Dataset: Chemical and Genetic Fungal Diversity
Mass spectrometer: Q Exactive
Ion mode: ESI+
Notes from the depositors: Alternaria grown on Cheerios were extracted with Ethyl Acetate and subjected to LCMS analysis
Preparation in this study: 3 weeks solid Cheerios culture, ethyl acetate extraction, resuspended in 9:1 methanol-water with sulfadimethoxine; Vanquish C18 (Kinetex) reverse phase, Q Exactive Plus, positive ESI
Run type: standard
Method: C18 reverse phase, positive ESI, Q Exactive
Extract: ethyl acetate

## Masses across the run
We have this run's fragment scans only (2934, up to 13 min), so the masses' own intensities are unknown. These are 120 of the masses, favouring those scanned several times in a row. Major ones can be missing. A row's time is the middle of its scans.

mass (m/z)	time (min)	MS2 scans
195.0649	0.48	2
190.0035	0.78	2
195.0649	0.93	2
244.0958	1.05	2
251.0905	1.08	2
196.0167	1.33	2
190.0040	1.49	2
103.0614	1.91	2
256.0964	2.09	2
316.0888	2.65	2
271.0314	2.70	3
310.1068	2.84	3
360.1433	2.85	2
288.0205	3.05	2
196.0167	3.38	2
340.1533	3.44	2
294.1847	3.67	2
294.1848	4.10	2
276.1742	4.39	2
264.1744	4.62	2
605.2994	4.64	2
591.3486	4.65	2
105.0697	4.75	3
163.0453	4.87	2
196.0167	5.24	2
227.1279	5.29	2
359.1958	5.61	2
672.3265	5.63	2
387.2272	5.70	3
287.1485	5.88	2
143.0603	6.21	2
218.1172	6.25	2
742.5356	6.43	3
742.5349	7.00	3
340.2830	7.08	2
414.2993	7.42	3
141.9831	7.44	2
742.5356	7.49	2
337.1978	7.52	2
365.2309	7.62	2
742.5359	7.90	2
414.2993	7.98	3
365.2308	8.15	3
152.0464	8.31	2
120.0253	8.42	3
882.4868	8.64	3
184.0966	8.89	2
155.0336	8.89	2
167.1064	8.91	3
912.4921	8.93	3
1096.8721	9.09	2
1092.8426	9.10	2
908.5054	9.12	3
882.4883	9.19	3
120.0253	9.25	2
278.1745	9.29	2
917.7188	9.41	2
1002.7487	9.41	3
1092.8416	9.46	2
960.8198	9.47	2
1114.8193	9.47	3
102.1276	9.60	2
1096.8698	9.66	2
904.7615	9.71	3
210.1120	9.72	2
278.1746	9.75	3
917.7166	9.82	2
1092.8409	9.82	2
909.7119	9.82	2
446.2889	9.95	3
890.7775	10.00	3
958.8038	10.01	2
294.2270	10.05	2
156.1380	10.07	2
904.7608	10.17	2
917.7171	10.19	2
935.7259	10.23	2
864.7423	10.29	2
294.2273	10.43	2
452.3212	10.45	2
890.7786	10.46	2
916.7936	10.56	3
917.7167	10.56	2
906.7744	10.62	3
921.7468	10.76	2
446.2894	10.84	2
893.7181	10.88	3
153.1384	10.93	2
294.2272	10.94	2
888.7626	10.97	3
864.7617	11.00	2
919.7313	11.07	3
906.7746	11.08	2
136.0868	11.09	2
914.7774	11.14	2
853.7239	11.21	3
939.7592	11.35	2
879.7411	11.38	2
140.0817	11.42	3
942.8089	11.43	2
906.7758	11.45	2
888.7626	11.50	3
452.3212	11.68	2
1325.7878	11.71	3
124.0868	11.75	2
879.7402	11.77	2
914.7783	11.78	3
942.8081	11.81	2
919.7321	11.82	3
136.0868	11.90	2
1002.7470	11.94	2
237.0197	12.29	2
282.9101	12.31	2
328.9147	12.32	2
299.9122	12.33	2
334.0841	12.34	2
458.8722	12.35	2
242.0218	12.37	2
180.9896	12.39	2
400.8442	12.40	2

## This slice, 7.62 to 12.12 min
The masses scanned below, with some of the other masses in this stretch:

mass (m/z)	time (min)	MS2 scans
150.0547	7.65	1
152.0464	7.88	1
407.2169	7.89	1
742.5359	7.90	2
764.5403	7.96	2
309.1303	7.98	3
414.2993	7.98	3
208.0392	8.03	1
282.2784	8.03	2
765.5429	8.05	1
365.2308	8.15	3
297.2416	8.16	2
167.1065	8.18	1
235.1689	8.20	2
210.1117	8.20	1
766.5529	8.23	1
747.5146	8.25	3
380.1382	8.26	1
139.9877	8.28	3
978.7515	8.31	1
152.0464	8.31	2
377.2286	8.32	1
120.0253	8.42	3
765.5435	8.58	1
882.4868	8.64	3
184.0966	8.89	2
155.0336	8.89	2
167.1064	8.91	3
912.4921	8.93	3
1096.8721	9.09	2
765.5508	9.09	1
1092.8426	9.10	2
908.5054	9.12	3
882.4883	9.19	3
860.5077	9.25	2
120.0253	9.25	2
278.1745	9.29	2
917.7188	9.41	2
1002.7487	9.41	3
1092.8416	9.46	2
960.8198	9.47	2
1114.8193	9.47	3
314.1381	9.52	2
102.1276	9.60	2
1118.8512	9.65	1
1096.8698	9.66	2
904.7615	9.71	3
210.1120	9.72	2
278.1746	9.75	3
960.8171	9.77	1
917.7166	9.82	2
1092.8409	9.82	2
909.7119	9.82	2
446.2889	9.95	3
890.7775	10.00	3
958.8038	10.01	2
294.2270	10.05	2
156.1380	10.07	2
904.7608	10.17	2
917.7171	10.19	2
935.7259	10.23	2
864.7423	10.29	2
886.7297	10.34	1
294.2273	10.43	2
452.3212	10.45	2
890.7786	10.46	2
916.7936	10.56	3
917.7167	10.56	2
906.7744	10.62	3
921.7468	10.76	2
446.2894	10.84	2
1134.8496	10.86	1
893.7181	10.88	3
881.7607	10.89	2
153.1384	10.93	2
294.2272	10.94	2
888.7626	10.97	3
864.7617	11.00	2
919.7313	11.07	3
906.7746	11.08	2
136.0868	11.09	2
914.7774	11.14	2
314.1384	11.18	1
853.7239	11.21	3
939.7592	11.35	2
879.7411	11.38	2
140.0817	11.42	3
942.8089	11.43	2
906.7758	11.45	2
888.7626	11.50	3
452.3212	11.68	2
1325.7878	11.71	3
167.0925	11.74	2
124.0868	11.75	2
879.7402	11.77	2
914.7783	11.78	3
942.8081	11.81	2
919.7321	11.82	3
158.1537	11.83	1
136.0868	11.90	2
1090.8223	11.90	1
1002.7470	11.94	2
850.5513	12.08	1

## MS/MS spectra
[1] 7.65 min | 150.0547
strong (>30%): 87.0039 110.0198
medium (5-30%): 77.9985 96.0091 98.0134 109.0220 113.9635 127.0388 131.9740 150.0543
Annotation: Best ion formula, uncertain: C8H8NO2+. Some main peaks are unassigned, so the spectrum may be mixed.

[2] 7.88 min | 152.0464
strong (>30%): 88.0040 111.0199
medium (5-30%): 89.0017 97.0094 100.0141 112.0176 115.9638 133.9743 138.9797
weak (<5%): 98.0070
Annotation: Best ion formula, uncertain: C6H11KNO+. Another ion of the same compound would help confirm this. (p = 0.58).
Fragment ions: 111.0199 = C4H8KO+ (C2H3N lost)

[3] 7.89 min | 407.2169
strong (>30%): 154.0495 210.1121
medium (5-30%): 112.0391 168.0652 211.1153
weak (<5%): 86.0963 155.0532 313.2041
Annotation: Candidate ion formulas, none certain: C21H31N2O6+, score 0.71. Assuming C21H31N2O6+: assigned ions: 210.1121 C11H16NO3+, 168.0652 C8H10NO3+, 154.0495 C7H8NO3+, 112.0391 C5H6NO2+.

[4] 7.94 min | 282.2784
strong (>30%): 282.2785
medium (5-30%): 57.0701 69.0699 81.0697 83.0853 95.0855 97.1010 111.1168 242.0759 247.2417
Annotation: Ion formula C18H36NO+; adduct and structure open. (p = 0.99). Class: Fatty Acyls.
Fragment ions: 282.2785 = precursor; 247.2417 = C18H31+ (H2O + NH3 lost); 111.1168 = C8H15+; 97.1010 = C7H13+; 95.0855 = C7H11+; 83.0853 = C6H11+; 81.0697 = C6H9+; 69.0699 = C5H9+; 57.0701 = C4H9+

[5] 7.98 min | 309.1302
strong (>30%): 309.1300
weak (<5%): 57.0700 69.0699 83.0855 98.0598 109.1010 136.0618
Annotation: Best ion formula, uncertain: C14H22NaO6+. This scan alone may not settle the call. (p = 0.71).
Fragment ions: 309.1300 = precursor; 109.1010 = C8H13+; 83.0855 = C6H11+; 69.0699 = C5H9+; 57.0700 = C4H9+

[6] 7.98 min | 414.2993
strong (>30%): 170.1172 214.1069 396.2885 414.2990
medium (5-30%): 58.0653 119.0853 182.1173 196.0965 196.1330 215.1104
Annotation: Likely formula C26H39NO3 ([M+H]+, ion C26H40NO3+). (p = 0.99).
Candidates for C26H39NO3 [M+H]+, with the chance of each: CC=C(C)C1C=CC2CC(C)CC(C)C2C1C(O)=C1C(=O)C(C(C)CC)N(C)C1=O: 0.28; Trichobotrysin E, CC=C(C)C1C(C)=CC2CCCC(C)C2C1C(O)=C1C(=O)C(C(C)CC)N(C)C1=O: 0.17; something else: 0.55
Fragment ions: 414.2990 = precursor; 396.2885 = C26H38NO2+ (H2O lost); 196.1330 = C11H18NO2+; 196.0965 = C10H14NO3+; 182.1173 = C10H16NO2+; 170.1172 = C9H16NO2+; 119.0853 = C9H11+; 58.0653 = C3H8N+

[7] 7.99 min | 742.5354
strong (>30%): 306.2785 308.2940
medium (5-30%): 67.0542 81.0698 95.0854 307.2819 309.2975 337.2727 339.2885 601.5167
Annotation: [M+H]+ of C41H76NO8P; a weak lead is LNAPE 18:1/N-18:2, CCCCCC=CCC=CCCCCCCCC(=O)NCCOP(=O)(O)OCC(O)COC(=O)CCCCCCCC=CCCCCCCCC or something close to it. (p = 0.56). Class: Glycerophospholipids.
Fragment ions: 601.5167 = C39H69O4+; 339.2885 = C21H39O3+; 337.2727 = C21H37O3+; 308.2940 = C20H38NO+; 306.2785 = C20H36NO+; 95.0854 = C7H11+; 81.0698 = C6H9+; 67.0542 = C5H7+

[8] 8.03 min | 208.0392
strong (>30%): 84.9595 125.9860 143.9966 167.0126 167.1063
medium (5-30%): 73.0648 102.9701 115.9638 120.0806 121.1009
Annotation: By mass alone: 73.0648 C4H9O+.

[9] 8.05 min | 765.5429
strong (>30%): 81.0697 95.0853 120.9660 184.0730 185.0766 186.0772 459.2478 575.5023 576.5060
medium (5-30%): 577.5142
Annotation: By mass alone: 95.0853 C7H11+, 81.0697 C6H9+.

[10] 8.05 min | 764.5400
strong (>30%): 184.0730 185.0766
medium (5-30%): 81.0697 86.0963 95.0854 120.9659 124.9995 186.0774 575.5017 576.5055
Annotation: By mass alone: 95.0854 C7H11+, 86.0963 C5H12N+, 81.0697 C6H9+.

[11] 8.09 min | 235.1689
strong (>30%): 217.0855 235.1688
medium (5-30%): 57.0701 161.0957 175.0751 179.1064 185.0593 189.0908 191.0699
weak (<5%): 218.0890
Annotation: Likely formula C15H22O2 ([M+H]+, ion C15H23O2+).

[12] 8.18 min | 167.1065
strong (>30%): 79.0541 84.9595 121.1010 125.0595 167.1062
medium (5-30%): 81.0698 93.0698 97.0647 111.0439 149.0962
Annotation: Likely formula C10H14O2 ([M+H]+, ion C10H15O2+). (p = 0.73).
Candidates for C10H14O2 [M+H]+, with the chance of each: Perillic acid, C=C(C)C1CC=C(C(=O)O)CC1: 0.20; myrtenic acid, CC1(C)C2CC=C(C(=O)O)C1C2: 0.06; something else: 0.74
Fragment ions: 167.1062 = precursor; 149.0962 = C10H13O+ (H2O lost); 125.0595 = C7H9O2+ (C3H6 lost); 121.1010 = C9H13+ (CH2O2 lost); 111.0439 = C6H7O2+ (C4H8 lost); 97.0647 = C6H9O+ (C4H6O lost); 93.0698 = C7H9+ (C3H6O2 lost); 81.0698 = C6H9+ (C4H6O2 lost); 79.0541 = C6H7+ (C4H8O2 lost)

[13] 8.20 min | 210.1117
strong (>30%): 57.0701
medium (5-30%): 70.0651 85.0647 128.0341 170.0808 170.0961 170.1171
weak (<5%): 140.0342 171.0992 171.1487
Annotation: Best ion formula, uncertain: C11H16NO3+. (p = 0.64).
Fragment ions: 170.0808 = C8H12NO3+ (C3H4 lost); 140.0342 = C6H6NO3+ (C5H10 lost); 128.0341 = C5H6NO3+ (C6H10 lost); 85.0647 = C5H9O+; 70.0651 = C4H8N+; 57.0701 = C4H9+

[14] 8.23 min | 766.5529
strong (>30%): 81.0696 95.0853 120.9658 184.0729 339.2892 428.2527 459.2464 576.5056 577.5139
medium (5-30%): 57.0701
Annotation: By mass alone: 95.0853 C7H11+, 81.0696 C6H9+, 57.0701 C4H9+.

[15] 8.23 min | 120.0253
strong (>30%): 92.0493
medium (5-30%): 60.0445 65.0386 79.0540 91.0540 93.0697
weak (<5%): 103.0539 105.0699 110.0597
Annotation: Not annotated.

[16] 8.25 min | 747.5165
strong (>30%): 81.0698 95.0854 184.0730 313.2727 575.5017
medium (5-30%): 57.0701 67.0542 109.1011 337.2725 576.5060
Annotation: By mass alone: 109.1011 C8H13+, 95.0854 C7H11+, 81.0698 C6H9+, 67.0542 C5H7+, 57.0701 C4H9+.

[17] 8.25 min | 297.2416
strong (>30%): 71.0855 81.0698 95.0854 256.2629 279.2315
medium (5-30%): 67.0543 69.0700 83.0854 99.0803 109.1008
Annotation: Ion formula C18H33O3+; adduct and structure open. (p = 1.00).
Fragment ions: 279.2315 = C18H31O2+ (H2O lost); 109.1008 = C8H13+; 99.0803 = C6H11O+; 95.0854 = C7H11+; 83.0854 = C6H11+; 81.0698 = C6H9+; 71.0855 = C5H11+; 69.0700 = C5H9+; 67.0543 = C5H7+

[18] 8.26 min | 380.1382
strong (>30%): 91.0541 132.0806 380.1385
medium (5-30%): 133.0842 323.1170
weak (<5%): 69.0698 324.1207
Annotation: [M+H]+ of C24H17N3O2, probably Benzomalvin B, CN1C(=O)c2ccccc2-n2c(nc3ccccc3c2=O)C1=Cc1ccccc1. (p = 0.73). Class: Pyrimidodiazepines.
Candidates for C24H17N3O2 [M+H]+, with the chance of each: Benzomalvin B, CN1C(=O)c2ccccc2-n2c(nc3ccccc3c2=O)C1=Cc1ccccc1: 0.73; something else: 0.27
Fragment ions: 380.1385 = precursor; 323.1170 = C22H15N2O+ (C2H3NO lost); 132.0806 = C9H10N+; 91.0541 = C7H7+ benzyl/tropylium

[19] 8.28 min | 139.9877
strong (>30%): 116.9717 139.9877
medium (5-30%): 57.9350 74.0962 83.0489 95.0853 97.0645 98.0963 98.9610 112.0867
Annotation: Unassigned.

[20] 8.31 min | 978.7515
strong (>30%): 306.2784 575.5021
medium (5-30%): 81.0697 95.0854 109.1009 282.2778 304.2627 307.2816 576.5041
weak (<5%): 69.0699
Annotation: Likely formula C57H104NO9P ([M+H]+, ion C57H105NO9P+). This scan alone may not settle the call. (p = 0.76).
Fragment ions: 575.5021 = C37H67O4+; 306.2784 = C20H36NO+; 304.2627 = C20H34NO+; 282.2778 = C18H36NO+; 109.1009 = C8H13+; 95.0854 = C7H11+; 81.0697 = C6H9+

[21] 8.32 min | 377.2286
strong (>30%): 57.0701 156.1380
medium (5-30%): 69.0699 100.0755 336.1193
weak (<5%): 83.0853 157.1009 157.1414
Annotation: Best ion formula, uncertain: C20H34NaO5+. Another ion of the same compound would help confirm this. Some main peaks are unassigned, so the spectrum may be mixed.

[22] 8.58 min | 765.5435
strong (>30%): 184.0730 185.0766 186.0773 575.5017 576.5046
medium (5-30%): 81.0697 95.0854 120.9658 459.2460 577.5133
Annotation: By mass alone: 95.0854 C7H11+, 81.0697 C6H9+.

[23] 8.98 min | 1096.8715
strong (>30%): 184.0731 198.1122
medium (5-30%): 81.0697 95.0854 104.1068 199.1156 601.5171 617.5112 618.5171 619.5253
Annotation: By mass alone: 104.1068 C5H14NO+, 95.0854 C7H11+, 81.0697 C6H9+.

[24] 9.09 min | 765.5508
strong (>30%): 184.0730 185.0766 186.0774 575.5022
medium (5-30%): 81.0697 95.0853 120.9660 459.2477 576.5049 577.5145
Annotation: By mass alone: 95.0853 C7H11+, 81.0697 C6H9+.

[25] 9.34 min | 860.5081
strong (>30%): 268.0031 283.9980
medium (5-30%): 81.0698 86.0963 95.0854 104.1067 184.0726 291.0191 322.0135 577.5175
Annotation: By mass alone: 104.1067 C5H14NO+, 95.0854 C7H11+, 86.0963 C5H12N+, 81.0698 C6H9+.

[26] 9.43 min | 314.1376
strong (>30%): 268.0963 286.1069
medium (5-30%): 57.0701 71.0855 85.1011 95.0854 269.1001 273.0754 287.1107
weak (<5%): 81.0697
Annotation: [M+H]+ of C18H19NO4, probably Coumarin 314, CCOC(=O)c1cc2cc3c4c(c2oc1=O)CCCN4CCC3. (p = 0.81). Class: Coumarins and derivatives.
Candidates for C18H19NO4 [M+H]+, with the chance of each: Coumarin 314, CCOC(=O)c1cc2cc3c4c(c2oc1=O)CCCN4CCC3: 0.81; something else: 0.19
Fragment ions: 286.1069 = C16H16NO4+ (C2H4 lost); 268.0963 = C16H14NO3+ (C2H6O lost); 95.0854 = C7H11+; 85.1011 = C6H13+; 81.0697 = C6H9+; 71.0855 = C5H11+; 57.0701 = C4H9+

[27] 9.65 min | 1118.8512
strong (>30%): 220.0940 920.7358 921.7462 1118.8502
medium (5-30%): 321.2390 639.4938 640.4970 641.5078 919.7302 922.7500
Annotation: Unknown.

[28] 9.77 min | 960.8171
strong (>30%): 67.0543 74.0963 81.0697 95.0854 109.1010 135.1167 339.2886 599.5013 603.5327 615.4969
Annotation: By mass alone: 135.1167 C10H15+, 109.1010 C8H13+, 95.0854 C7H11+, 81.0697 C6H9+, 74.0963 C4H12N+, 67.0543 C5H7+.

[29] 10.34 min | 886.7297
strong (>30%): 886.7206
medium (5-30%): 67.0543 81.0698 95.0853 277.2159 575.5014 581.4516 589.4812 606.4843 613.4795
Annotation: By mass alone: 95.0853 C7H11+, 81.0698 C6H9+, 67.0543 C5H7+.

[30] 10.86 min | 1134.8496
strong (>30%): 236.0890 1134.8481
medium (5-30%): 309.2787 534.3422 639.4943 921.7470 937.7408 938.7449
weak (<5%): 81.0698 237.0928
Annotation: By mass alone: 81.0698 C6H9+.

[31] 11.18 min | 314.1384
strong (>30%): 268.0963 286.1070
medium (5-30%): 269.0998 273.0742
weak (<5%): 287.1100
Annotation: [M+H]+ of C18H19NO4; probably Coumarin 314, CCOC(=O)c1cc2cc3c4c(c2oc1=O)CCCN4CCC3 or a near isomer. (p = 0.89). Class: Coumarins and derivatives.
Candidates for C18H19NO4 [M+H]+, with the chance of each: Coumarin 314, CCOC(=O)c1cc2cc3c4c(c2oc1=O)CCCN4CCC3: 0.43; something else: 0.57
Fragment ions: 286.1070 = C16H16NO4+ (C2H4 lost); 268.0963 = C16H14NO3+ (C2H6O lost)

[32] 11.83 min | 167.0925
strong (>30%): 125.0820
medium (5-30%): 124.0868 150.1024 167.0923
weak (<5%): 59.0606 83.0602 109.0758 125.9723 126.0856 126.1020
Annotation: Likely formula C7H10N4O ([M+H]+, ion C7H11N4O+). (p = 0.95). Class: Organonitrogen compounds.
Candidates for C7H10N4O [M+H]+, with the chance of each: CC(=O)Nc1nc(C)nc(C)n1 (in silico): 0.06; CC(=O)Nc1nnc(C)c(C)n1 (in silico): 0.05; N-[6-(methylamino)pyrimidin-4-yl]acetamide, CNc1cc(NC(C)=O)ncn1: 0.04; something else: 0.85
Fragment ions: 167.0923 = precursor; 125.0820 = C5H9N4+ (C2H2O lost); 124.0868 = C6H10N3+ (HNCO lost); 109.0758 = C6H9N2+ (CH2N2O lost); 83.0602 = C4H7N2+ (C3H4N2O lost)

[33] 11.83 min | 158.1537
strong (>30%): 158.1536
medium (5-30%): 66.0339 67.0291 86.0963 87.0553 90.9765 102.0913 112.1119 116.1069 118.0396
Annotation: Likely formula C9H19NO ([M+H]+, ion C9H20NO+). (p = 0.97).
Fragment ions: 158.1536 = precursor; 116.1069 = C6H14NO+ (C3H6 lost); 112.1119 = C7H14N+ (C2H6O lost); 102.0913 = C5H12NO+ (C4H8 lost); 86.0963 = C5H12N+ (C4H8O lost)

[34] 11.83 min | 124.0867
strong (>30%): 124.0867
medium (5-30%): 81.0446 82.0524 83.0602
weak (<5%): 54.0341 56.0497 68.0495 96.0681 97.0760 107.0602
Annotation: Ion formula C6H10N3+; adduct and structure open. (p = 1.00).
Fragment ions: 124.0867 = precursor; 107.0602 = C6H7N2+ (NH3 lost); 97.0760 = C5H9N2+ (HCN lost); 83.0602 = C4H7N2+ (C2H3N lost); 81.0446 = C4H5N2+ (C2H5N lost); 68.0495 = C4H6N+ (C2H4N2 lost); 56.0497 = C3H6N+ (C3H4N2 lost); 54.0341 = C3H4N+ (C3H6N2 lost)

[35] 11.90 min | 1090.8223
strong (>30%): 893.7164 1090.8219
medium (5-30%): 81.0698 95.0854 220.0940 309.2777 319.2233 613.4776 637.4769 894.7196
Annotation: By mass alone: 95.0854 C7H11+, 81.0698 C6H9+.

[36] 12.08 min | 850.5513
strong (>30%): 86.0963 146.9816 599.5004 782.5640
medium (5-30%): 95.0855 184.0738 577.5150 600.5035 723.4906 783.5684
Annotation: By mass alone: 95.0855 C7H11+, 86.0963 C5H12N+.

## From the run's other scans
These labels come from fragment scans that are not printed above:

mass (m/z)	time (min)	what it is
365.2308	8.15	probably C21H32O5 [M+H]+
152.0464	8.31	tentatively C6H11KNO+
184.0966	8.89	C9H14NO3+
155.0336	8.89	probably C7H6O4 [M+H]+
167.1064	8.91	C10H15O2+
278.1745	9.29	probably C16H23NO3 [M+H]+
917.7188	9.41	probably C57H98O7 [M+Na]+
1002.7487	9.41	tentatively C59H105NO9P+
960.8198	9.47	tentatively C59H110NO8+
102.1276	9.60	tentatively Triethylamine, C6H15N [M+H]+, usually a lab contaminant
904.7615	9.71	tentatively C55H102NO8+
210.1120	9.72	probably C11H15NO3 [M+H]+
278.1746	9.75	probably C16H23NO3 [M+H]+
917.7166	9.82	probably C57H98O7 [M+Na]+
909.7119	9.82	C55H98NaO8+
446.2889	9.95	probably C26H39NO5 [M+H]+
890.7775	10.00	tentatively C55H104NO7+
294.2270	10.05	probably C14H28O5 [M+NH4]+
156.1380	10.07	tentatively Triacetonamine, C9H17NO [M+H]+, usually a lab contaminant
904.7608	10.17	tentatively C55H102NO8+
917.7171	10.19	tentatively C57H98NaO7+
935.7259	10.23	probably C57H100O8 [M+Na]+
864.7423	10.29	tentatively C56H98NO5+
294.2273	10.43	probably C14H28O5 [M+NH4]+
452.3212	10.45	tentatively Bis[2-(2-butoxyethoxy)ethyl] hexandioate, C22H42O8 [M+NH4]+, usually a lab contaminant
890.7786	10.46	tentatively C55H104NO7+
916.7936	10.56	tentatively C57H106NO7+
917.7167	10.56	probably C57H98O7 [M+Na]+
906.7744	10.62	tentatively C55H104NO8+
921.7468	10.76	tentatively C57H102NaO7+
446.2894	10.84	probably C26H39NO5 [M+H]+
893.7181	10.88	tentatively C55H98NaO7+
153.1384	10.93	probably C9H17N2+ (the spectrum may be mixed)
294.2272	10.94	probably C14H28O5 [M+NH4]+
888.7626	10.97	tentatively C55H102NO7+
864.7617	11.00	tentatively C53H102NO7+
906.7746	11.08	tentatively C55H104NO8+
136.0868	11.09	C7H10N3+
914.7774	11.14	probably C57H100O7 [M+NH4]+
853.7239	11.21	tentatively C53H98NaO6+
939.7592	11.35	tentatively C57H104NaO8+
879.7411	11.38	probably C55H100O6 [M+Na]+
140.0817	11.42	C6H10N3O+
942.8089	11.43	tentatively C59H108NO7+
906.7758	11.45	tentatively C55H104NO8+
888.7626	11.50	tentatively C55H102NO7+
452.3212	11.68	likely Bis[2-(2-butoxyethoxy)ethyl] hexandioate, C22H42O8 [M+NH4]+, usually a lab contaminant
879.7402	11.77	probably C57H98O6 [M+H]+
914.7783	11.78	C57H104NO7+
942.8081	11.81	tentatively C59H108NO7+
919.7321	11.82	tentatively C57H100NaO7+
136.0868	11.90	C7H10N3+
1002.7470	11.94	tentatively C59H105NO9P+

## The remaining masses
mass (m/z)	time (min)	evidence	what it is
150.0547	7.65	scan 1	tentatively C8H8NO2+ (the spectrum may be mixed)
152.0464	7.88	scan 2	tentatively C6H11KNO+
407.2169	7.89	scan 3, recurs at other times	unlabelled (perhaps background, or a peak's tail)
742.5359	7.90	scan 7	tentatively LNAPE 18:1/N-18:2 or an isomer, C41H76NO8P [M+H]+
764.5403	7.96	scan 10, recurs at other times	unlabelled (perhaps background, or a peak's tail)
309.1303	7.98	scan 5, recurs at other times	tentatively C14H22NaO6+ (perhaps background, or a peak's tail)
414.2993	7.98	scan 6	probably C26H39NO3 [M+H]+
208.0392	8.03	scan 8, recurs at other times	unlabelled (perhaps background, or a peak's tail)
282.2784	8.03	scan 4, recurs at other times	C18H36NO+ (perhaps background, or a peak's tail)
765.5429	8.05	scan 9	unlabelled
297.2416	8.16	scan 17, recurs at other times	C18H33O3+ (perhaps background, or a peak's tail)
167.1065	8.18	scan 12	probably C10H14O2 [M+H]+
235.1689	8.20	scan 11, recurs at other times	probably C15H22O2 [M+H]+ (perhaps background, or a peak's tail)
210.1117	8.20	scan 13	tentatively C11H16NO3+
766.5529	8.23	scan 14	unlabelled
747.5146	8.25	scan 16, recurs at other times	unlabelled (perhaps background, or a peak's tail)
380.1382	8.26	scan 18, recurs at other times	likely Benzomalvin B, C24H17N3O2 [M+H]+ (perhaps background, or a peak's tail)
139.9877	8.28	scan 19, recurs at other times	unlabelled (perhaps background, or a peak's tail)
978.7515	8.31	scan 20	probably C57H104NO9P [M+H]+
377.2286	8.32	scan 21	tentatively C20H34NaO5+ (the spectrum may be mixed)
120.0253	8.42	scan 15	unlabelled
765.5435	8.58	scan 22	unlabelled
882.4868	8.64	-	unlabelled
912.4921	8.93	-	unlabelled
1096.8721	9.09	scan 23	unlabelled
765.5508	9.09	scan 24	unlabelled
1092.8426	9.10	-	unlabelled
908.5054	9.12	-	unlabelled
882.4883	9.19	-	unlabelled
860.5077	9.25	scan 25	unlabelled
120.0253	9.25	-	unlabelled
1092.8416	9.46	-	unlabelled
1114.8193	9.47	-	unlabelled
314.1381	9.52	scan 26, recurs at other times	likely Coumarin 314, C18H19NO4 [M+H]+, usually a lab contaminant (perhaps background, or a peak's tail)
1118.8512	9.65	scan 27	unlabelled
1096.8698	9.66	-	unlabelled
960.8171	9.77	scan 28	unlabelled
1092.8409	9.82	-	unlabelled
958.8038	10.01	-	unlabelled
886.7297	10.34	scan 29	unlabelled
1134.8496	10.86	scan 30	unlabelled
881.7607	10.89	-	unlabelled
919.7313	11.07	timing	probably [M+Na]+ of the molecule that gives 914.7774 (C57H100O7)
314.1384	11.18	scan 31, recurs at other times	likely Coumarin 314 or an isomer, C18H19NO4 [M+H]+, usually a lab contaminant (perhaps background, or a peak's tail)
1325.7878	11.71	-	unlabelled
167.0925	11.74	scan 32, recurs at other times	probably C7H10N4O [M+H]+ (perhaps background, or a peak's tail)
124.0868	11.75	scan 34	C6H10N3+
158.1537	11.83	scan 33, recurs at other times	probably C9H19NO [M+H]+ (perhaps background, or a peak's tail)
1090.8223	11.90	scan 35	unlabelled
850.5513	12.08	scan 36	unlabelled

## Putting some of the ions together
- At 11.14 min, 2 masses probably come from one molecule, C57H100O7: 914.7774 [M+NH4]+ and 919.7313 [M+Na]+.